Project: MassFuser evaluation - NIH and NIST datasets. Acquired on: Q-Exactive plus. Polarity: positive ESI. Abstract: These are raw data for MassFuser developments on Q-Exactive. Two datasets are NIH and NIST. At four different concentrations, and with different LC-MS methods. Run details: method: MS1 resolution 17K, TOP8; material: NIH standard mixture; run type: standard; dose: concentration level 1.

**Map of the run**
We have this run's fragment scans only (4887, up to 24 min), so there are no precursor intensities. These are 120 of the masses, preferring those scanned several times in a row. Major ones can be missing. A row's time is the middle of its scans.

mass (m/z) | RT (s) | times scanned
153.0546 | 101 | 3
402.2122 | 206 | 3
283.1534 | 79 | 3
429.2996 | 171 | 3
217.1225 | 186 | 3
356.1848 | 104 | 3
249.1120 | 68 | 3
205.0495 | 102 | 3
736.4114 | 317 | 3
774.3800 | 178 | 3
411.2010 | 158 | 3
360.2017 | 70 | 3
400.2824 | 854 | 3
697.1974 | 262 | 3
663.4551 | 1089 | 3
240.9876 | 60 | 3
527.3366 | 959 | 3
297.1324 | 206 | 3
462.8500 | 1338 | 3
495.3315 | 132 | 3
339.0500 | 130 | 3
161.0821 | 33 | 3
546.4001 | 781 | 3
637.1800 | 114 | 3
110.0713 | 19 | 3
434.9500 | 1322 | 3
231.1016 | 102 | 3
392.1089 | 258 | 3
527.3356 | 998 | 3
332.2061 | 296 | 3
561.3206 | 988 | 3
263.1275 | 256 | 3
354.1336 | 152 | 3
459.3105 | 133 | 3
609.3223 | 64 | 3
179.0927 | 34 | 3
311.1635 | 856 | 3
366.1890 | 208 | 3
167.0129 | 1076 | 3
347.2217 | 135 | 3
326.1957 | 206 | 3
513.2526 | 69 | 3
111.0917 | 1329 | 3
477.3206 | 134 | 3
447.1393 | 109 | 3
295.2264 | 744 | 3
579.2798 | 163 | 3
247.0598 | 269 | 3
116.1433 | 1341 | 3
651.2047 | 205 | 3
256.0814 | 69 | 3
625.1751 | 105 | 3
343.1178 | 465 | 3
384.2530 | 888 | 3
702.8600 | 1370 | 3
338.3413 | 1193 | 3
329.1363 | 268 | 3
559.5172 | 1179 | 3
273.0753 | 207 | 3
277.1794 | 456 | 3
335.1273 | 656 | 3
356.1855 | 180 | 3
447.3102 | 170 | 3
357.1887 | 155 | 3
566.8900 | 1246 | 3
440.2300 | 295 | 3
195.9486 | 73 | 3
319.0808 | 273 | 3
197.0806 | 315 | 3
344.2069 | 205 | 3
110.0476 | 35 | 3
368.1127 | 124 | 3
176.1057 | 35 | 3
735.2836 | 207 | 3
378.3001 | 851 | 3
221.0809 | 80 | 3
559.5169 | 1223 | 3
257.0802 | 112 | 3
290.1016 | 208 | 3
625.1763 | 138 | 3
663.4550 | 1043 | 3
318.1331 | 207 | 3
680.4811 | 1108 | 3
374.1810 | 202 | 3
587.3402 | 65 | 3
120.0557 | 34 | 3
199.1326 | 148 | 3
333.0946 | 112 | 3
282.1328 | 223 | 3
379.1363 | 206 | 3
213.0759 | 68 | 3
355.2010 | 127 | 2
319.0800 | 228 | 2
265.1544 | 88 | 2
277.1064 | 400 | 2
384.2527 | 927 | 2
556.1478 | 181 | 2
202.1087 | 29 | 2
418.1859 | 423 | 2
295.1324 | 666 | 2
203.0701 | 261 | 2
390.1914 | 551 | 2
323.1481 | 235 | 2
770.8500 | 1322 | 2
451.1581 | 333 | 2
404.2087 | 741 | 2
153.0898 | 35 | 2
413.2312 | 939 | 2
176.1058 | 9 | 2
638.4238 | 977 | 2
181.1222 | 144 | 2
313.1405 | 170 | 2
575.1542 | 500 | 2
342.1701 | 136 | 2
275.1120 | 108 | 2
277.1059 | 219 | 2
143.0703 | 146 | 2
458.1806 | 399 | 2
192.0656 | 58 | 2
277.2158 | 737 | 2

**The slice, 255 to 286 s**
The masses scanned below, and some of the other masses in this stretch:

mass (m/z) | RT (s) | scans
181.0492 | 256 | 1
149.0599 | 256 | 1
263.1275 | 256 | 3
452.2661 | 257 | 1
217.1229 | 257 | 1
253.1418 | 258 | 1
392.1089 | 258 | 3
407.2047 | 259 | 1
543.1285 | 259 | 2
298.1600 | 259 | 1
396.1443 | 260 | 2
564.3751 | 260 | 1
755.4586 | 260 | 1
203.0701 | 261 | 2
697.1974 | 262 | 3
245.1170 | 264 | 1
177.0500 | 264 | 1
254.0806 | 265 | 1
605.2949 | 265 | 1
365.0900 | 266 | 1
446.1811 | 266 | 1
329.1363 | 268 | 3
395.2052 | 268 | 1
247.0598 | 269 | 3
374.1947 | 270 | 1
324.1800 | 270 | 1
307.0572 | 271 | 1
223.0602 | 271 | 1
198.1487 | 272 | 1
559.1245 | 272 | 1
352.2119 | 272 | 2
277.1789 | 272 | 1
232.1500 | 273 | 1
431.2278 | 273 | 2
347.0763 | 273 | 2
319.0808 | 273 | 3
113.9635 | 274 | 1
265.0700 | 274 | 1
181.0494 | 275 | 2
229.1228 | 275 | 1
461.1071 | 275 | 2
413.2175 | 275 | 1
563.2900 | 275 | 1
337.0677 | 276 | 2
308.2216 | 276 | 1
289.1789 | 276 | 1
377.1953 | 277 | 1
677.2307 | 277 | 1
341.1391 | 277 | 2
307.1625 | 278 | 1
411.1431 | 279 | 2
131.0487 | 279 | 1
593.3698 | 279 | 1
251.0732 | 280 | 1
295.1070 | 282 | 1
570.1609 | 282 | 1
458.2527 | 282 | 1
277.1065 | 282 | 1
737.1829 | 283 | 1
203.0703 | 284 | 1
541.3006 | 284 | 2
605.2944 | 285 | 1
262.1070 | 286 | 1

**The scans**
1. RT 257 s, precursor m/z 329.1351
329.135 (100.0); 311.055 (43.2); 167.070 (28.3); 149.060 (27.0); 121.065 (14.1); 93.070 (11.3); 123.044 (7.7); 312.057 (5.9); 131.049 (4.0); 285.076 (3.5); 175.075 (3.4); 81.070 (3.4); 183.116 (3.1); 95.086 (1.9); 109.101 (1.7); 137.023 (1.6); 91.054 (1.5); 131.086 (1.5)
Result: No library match. No confident formula. Small ions: 123.044 C7H7O2+, 121.065 C8H9O+, 93.070 C7H9+, 81.070 C6H9+.

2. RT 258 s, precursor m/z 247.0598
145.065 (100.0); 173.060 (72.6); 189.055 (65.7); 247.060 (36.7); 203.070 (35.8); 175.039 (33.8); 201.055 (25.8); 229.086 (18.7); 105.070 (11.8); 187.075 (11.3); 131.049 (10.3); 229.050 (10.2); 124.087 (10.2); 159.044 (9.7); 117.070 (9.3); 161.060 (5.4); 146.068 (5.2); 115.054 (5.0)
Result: Composition C13H11O5+; not identified further. Confidence 0.99.

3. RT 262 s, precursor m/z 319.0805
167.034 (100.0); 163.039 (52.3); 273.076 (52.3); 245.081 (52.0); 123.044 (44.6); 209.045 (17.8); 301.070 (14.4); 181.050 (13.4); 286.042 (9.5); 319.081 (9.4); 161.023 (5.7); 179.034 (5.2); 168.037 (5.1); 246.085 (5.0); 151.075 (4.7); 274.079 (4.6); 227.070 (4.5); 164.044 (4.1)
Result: [M+H]+ of C16H14O7; best candidate, uncertain: COc1cc(O)c2c(c1)OC(c1ccc(O)c(O)c1)C(O)C2=O. Confidence 0.57. Class: Flavonoids.
Ranked candidates for C16H14O7 [M+H]+:
COc1cc(O)c2c(c1)OC(c1ccc(O)c(O)c1)C(O)C2=O 0.57
Cc1c(O)cc2c(c1O)C(=O)C(O)C(c1ccc(O)c(O)c1)O2 0.11
Cc1c(O)cc(O)c2c1OC(c1ccc(O)c(O)c1)C(O)C2=O 0.05
other 0.27

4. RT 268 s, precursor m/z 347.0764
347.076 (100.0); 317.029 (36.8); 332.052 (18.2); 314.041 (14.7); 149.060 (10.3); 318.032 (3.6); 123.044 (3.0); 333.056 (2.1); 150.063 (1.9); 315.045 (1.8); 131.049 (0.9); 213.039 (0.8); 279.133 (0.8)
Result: Composition C17H15O8+; not identified further. Confidence 1.00.

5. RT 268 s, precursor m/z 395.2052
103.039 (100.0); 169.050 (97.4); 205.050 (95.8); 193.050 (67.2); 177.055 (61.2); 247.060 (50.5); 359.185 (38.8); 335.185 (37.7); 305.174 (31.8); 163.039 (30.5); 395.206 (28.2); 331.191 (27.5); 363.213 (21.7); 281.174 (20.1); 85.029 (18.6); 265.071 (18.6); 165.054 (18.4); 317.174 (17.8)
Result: Tentative composition C21H31O7+. Confidence 0.88.

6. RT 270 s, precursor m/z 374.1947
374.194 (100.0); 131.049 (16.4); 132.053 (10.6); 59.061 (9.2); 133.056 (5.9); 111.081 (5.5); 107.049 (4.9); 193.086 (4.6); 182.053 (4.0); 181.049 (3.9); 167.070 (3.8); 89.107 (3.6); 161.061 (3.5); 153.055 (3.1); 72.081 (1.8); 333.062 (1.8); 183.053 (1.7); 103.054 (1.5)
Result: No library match. No confident formula. Small ions: 111.081 C7H11O+, 103.054 C8H7+, 89.107 C4H13N2+, 72.081 C4H10N+, 59.061 C2H7N2+.

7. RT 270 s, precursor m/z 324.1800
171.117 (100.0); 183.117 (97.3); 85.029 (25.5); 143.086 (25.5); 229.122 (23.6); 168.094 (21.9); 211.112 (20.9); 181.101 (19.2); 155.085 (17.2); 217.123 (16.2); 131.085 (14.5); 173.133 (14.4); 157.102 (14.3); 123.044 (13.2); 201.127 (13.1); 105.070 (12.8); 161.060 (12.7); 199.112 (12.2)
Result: C17H22O5, [M+NH4]+: Perymeniolide or an isomer (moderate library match). C=C1C(=O)OC2C=C(COC(C)=O)CCC=C(CO)CCC12

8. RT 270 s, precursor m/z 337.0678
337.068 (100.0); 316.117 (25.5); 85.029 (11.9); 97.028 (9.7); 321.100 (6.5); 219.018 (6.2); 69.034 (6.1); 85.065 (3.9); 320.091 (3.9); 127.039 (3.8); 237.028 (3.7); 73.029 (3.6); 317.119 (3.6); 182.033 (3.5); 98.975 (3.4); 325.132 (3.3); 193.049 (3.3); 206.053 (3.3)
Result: Tentative composition C17H14NaO6+.

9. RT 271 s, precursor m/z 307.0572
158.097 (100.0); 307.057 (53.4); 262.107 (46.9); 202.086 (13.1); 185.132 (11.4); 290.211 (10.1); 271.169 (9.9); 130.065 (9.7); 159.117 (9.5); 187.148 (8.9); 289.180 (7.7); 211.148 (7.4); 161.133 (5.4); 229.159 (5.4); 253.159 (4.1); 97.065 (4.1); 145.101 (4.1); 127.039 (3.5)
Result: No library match. No confident formula. Small ions: 130.065 C9H8N+.

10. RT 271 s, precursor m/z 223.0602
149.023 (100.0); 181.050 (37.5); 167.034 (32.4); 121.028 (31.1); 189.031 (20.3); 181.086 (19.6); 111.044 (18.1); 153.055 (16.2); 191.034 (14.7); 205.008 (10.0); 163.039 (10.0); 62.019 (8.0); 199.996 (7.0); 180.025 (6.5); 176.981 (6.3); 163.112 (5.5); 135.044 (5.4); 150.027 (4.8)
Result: Composition C11H11O5+; not identified further. Confidence 1.00.

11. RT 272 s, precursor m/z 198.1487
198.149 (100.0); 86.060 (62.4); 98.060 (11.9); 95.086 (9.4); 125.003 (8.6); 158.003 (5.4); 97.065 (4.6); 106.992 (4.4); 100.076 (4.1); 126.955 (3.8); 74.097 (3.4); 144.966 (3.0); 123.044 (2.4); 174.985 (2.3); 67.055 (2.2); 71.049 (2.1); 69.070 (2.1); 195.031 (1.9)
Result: Composition C11H20NO2+; not identified further. Confidence 0.99.

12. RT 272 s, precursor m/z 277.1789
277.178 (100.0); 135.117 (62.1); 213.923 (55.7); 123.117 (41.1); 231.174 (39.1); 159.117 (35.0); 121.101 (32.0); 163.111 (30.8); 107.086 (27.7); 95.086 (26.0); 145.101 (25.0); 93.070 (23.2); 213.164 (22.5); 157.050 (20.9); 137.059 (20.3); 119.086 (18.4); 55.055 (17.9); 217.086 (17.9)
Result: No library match. No confident formula. Losses from the precursor: CH2O2 to 231.174, CH2O2 + H2O to 213.164. Small ions: 159.117 C12H15+, 135.117 C10H15+, 123.117 C9H15+, 121.101 C9H13+, 107.086 C8H11+.

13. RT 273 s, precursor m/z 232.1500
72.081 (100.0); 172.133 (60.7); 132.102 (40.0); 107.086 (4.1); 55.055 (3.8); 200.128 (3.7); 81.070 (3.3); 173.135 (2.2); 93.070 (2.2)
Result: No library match. No confident formula. Small ions: 72.081 C4H10N+.

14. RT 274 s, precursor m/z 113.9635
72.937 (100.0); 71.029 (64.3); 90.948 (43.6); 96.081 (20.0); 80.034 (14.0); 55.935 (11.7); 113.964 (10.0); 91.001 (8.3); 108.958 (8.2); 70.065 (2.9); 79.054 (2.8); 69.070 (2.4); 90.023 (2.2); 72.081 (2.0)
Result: Reads as iron adduct ion (FeC2H4NO+). Confidence 0.97.

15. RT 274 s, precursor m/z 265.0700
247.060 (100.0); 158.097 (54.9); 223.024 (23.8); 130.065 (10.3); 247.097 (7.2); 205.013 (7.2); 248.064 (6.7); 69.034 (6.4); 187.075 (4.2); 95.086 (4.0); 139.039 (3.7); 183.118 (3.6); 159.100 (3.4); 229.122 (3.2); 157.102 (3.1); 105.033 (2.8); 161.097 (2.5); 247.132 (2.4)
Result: Tentative composition C13H13O6+. Confidence 0.80.

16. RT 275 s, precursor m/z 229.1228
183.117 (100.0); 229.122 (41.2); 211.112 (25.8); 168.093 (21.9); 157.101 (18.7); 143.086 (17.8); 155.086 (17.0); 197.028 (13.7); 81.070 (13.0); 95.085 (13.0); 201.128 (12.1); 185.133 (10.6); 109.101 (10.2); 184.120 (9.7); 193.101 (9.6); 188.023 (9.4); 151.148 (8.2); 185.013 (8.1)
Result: Composition C15H17O2+; not identified further. Confidence 1.00.

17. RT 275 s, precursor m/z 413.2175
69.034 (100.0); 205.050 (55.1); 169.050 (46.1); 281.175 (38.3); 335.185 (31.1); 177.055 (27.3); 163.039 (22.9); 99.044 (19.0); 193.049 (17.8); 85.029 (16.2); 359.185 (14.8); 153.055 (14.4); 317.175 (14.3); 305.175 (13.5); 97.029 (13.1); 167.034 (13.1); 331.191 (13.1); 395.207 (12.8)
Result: Tentative composition C21H33O8+. This ion alone may not settle the call. Confidence 0.58.

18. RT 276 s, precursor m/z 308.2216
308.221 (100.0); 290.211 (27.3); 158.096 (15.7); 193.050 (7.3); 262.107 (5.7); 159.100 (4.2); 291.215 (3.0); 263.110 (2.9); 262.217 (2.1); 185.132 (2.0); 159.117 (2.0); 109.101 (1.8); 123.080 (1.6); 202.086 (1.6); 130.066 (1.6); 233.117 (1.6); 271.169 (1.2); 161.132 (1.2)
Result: Likely formula C18H29NO3 ([M+H]+, ion C18H30NO3+). Confidence 0.87.
Ranked candidates for C18H29NO3 [M+H]+:
O=C(O)CC1(CN2CC3(CCCCC3)CC2=O)CCCCC1 0.40
other 0.60

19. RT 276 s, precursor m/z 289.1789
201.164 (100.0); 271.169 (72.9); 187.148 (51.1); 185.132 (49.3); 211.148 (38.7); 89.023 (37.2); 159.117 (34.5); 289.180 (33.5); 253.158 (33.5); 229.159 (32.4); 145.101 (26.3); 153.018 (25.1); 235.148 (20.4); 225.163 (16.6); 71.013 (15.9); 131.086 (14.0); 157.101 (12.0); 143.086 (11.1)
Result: Composition C18H25O3+; not identified further. Confidence 0.99.

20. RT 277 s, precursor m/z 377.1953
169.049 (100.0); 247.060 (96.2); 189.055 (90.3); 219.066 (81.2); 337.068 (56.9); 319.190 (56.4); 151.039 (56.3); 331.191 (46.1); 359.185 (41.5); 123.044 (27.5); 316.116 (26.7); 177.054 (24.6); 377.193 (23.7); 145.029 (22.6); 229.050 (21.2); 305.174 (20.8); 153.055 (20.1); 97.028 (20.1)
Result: Composition C21H29O6+; not identified further. Confidence 0.95.

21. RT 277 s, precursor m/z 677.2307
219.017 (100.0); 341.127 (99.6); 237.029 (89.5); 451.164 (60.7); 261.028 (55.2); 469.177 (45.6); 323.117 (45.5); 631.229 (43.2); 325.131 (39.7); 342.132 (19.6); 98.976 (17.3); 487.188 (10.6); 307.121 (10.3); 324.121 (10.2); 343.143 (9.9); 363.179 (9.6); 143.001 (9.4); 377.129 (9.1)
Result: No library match. Formula candidates: C33H38N2NaO12+ 0.32; C35H37N2O12+ 0.08; C27H41N4O14S+ 0.08.

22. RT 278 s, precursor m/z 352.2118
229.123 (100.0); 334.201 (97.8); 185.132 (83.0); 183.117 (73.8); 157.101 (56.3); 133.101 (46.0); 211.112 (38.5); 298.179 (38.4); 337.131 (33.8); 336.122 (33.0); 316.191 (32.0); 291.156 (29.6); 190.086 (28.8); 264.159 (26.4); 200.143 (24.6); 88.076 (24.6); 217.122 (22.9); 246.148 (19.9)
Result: Likely formula C19H29NO5 ([M+H]+, ion C19H30NO5+). Confidence 0.80. Class: Prenol lipids.

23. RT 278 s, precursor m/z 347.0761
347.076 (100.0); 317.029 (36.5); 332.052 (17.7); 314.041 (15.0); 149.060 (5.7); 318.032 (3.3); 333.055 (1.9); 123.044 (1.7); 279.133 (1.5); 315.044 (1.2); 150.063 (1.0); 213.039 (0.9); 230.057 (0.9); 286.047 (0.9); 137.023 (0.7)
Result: Composition C17H15O8+; not identified further. Confidence 1.00.

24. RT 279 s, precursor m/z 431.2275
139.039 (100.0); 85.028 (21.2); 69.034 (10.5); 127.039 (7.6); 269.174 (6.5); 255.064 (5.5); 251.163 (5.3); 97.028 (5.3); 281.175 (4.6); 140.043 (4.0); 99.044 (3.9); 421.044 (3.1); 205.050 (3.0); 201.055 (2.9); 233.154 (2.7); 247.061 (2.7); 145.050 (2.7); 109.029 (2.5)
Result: Likely formula C21H34O9 ([M+H]+, ion C21H35O9+). Confidence 0.98.

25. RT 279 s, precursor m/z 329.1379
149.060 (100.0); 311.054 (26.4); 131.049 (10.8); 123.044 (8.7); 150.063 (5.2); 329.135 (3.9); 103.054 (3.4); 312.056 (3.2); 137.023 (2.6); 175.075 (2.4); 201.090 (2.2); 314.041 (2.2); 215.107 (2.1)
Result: Appears at about the same time as scan 7, and together they fit one molecule, C17H22O5, as [M+NH4]+ there and [M+Na]+ here. Going by this scan only: Formula C19H20O5, ion [M+H]+. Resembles hirsutanone (O=C(C=CCCc1ccc(O)c(O)c1)CCc1ccc(O)c(O)c1) but not peak for peak; possibly an isomer.

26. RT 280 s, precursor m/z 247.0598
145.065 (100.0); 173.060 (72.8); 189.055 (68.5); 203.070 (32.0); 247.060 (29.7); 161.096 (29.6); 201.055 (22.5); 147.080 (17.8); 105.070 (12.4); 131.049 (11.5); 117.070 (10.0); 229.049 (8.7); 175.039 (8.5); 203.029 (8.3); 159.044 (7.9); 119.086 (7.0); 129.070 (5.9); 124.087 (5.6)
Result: Composition C13H11O5+; not identified further. Confidence 0.99.

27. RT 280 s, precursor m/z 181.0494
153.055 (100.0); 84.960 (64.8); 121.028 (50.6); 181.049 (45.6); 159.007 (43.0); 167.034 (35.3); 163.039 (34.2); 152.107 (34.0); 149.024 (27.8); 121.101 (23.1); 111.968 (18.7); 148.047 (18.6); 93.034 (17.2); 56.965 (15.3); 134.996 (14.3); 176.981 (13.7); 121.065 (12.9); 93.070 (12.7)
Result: Composition C9H9O4+; not identified further. Possibly formed in the source. Confidence 1.00.

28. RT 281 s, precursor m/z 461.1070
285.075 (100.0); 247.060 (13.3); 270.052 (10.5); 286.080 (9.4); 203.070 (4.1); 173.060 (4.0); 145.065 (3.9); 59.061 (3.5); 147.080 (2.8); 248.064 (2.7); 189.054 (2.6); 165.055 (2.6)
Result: Likely formula C22H20O11 ([M+H]+, ion C22H21O11+). Confidence 0.95.

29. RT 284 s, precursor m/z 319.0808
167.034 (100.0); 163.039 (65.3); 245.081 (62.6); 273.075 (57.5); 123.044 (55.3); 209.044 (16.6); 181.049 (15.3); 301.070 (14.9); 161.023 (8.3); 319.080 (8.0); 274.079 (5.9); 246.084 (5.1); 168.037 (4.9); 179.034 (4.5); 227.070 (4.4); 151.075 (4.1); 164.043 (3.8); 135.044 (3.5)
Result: [M+H]+ of C16H14O7; best candidate, uncertain: COc1cc(O)c2c(c1)OC(c1ccc(O)c(O)c1)C(O)C2=O. Confidence 0.57.
Ranked candidates for C16H14O7 [M+H]+:
COc1cc(O)c2c(c1)OC(c1ccc(O)c(O)c1)C(O)C2=O 0.57
Cc1c(O)cc2c(c1O)C(=O)C(O)C(c1ccc(O)c(O)c1)O2 0.11
Cc1c(O)cc(O)c2c1OC(c1ccc(O)c(O)c1)C(O)C2=O 0.05
other 0.27

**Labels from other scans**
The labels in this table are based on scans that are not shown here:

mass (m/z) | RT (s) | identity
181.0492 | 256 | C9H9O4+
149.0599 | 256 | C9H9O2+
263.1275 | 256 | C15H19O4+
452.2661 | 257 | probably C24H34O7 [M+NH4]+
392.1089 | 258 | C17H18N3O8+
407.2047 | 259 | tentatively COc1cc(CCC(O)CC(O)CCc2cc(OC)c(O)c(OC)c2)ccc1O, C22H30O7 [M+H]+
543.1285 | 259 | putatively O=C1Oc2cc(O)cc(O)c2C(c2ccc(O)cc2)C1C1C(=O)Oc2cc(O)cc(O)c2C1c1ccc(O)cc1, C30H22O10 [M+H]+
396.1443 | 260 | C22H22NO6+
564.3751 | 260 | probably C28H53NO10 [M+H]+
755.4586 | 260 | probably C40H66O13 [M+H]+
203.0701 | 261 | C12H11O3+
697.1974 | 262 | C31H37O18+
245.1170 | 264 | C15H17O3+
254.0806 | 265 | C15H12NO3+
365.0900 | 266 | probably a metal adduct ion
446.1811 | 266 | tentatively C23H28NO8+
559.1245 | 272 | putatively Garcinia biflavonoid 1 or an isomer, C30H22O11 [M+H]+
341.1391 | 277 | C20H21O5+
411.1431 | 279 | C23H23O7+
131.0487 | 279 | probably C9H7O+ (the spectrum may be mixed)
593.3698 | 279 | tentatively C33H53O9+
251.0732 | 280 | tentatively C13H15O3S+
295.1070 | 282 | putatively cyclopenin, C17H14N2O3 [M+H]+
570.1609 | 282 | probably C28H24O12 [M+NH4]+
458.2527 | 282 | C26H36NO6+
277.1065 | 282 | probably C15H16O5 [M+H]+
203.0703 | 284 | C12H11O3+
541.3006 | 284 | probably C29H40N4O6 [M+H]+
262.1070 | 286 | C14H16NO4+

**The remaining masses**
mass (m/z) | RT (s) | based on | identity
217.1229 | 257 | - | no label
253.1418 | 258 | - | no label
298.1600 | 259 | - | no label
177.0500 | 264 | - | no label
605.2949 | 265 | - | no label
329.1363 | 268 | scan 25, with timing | tentatively hirsutanone or an isomer, C19H20O5 [M+H]+, though it may just be [M+Na]+ of the molecule that gives 324.1800 (tentatively Perymeniolide or an isomer)
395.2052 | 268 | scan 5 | tentatively C21H31O7+
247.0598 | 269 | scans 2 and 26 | C13H11O5+
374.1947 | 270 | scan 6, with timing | probably [M+Na]+ of the molecule that gives 352.2119 (C19H29NO5)
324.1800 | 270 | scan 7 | tentatively Perymeniolide or an isomer, C17H22O5 [M+NH4]+
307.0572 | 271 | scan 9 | no label
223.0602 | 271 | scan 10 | C11H11O5+
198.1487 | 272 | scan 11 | C11H20NO2+
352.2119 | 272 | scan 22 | probably C19H29NO5 [M+H]+
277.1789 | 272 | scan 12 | no label
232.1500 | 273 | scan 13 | no label
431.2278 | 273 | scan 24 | probably C21H34O9 [M+H]+
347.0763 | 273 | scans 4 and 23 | C17H15O8+
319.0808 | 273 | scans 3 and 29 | tentatively COc1cc(O)c2c(c1)OC(c1ccc(O)c(O)c1)C(O)C2=O, C16H14O7 [M+H]+
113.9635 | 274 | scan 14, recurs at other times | probably an iron adduct ion (perhaps background, or a peak's tail)
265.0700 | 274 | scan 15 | tentatively C13H13O6+
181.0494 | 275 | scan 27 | C9H9O4+
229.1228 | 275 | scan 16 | C15H17O2+
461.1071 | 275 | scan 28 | probably C22H20O11 [M+H]+
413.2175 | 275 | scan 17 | tentatively C21H33O8+
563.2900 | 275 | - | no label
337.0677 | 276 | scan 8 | tentatively C17H14NaO6+
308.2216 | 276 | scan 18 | probably C18H29NO3 [M+H]+
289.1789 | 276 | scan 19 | C18H25O3+
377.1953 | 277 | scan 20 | C21H29O6+
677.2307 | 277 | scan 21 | no label
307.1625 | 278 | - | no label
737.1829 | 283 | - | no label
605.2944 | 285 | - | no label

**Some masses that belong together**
- At 272 s, 2 masses probably come from one molecule, C19H29NO5: 352.2119 [M+H]+ and 374.1947 [M+Na]+.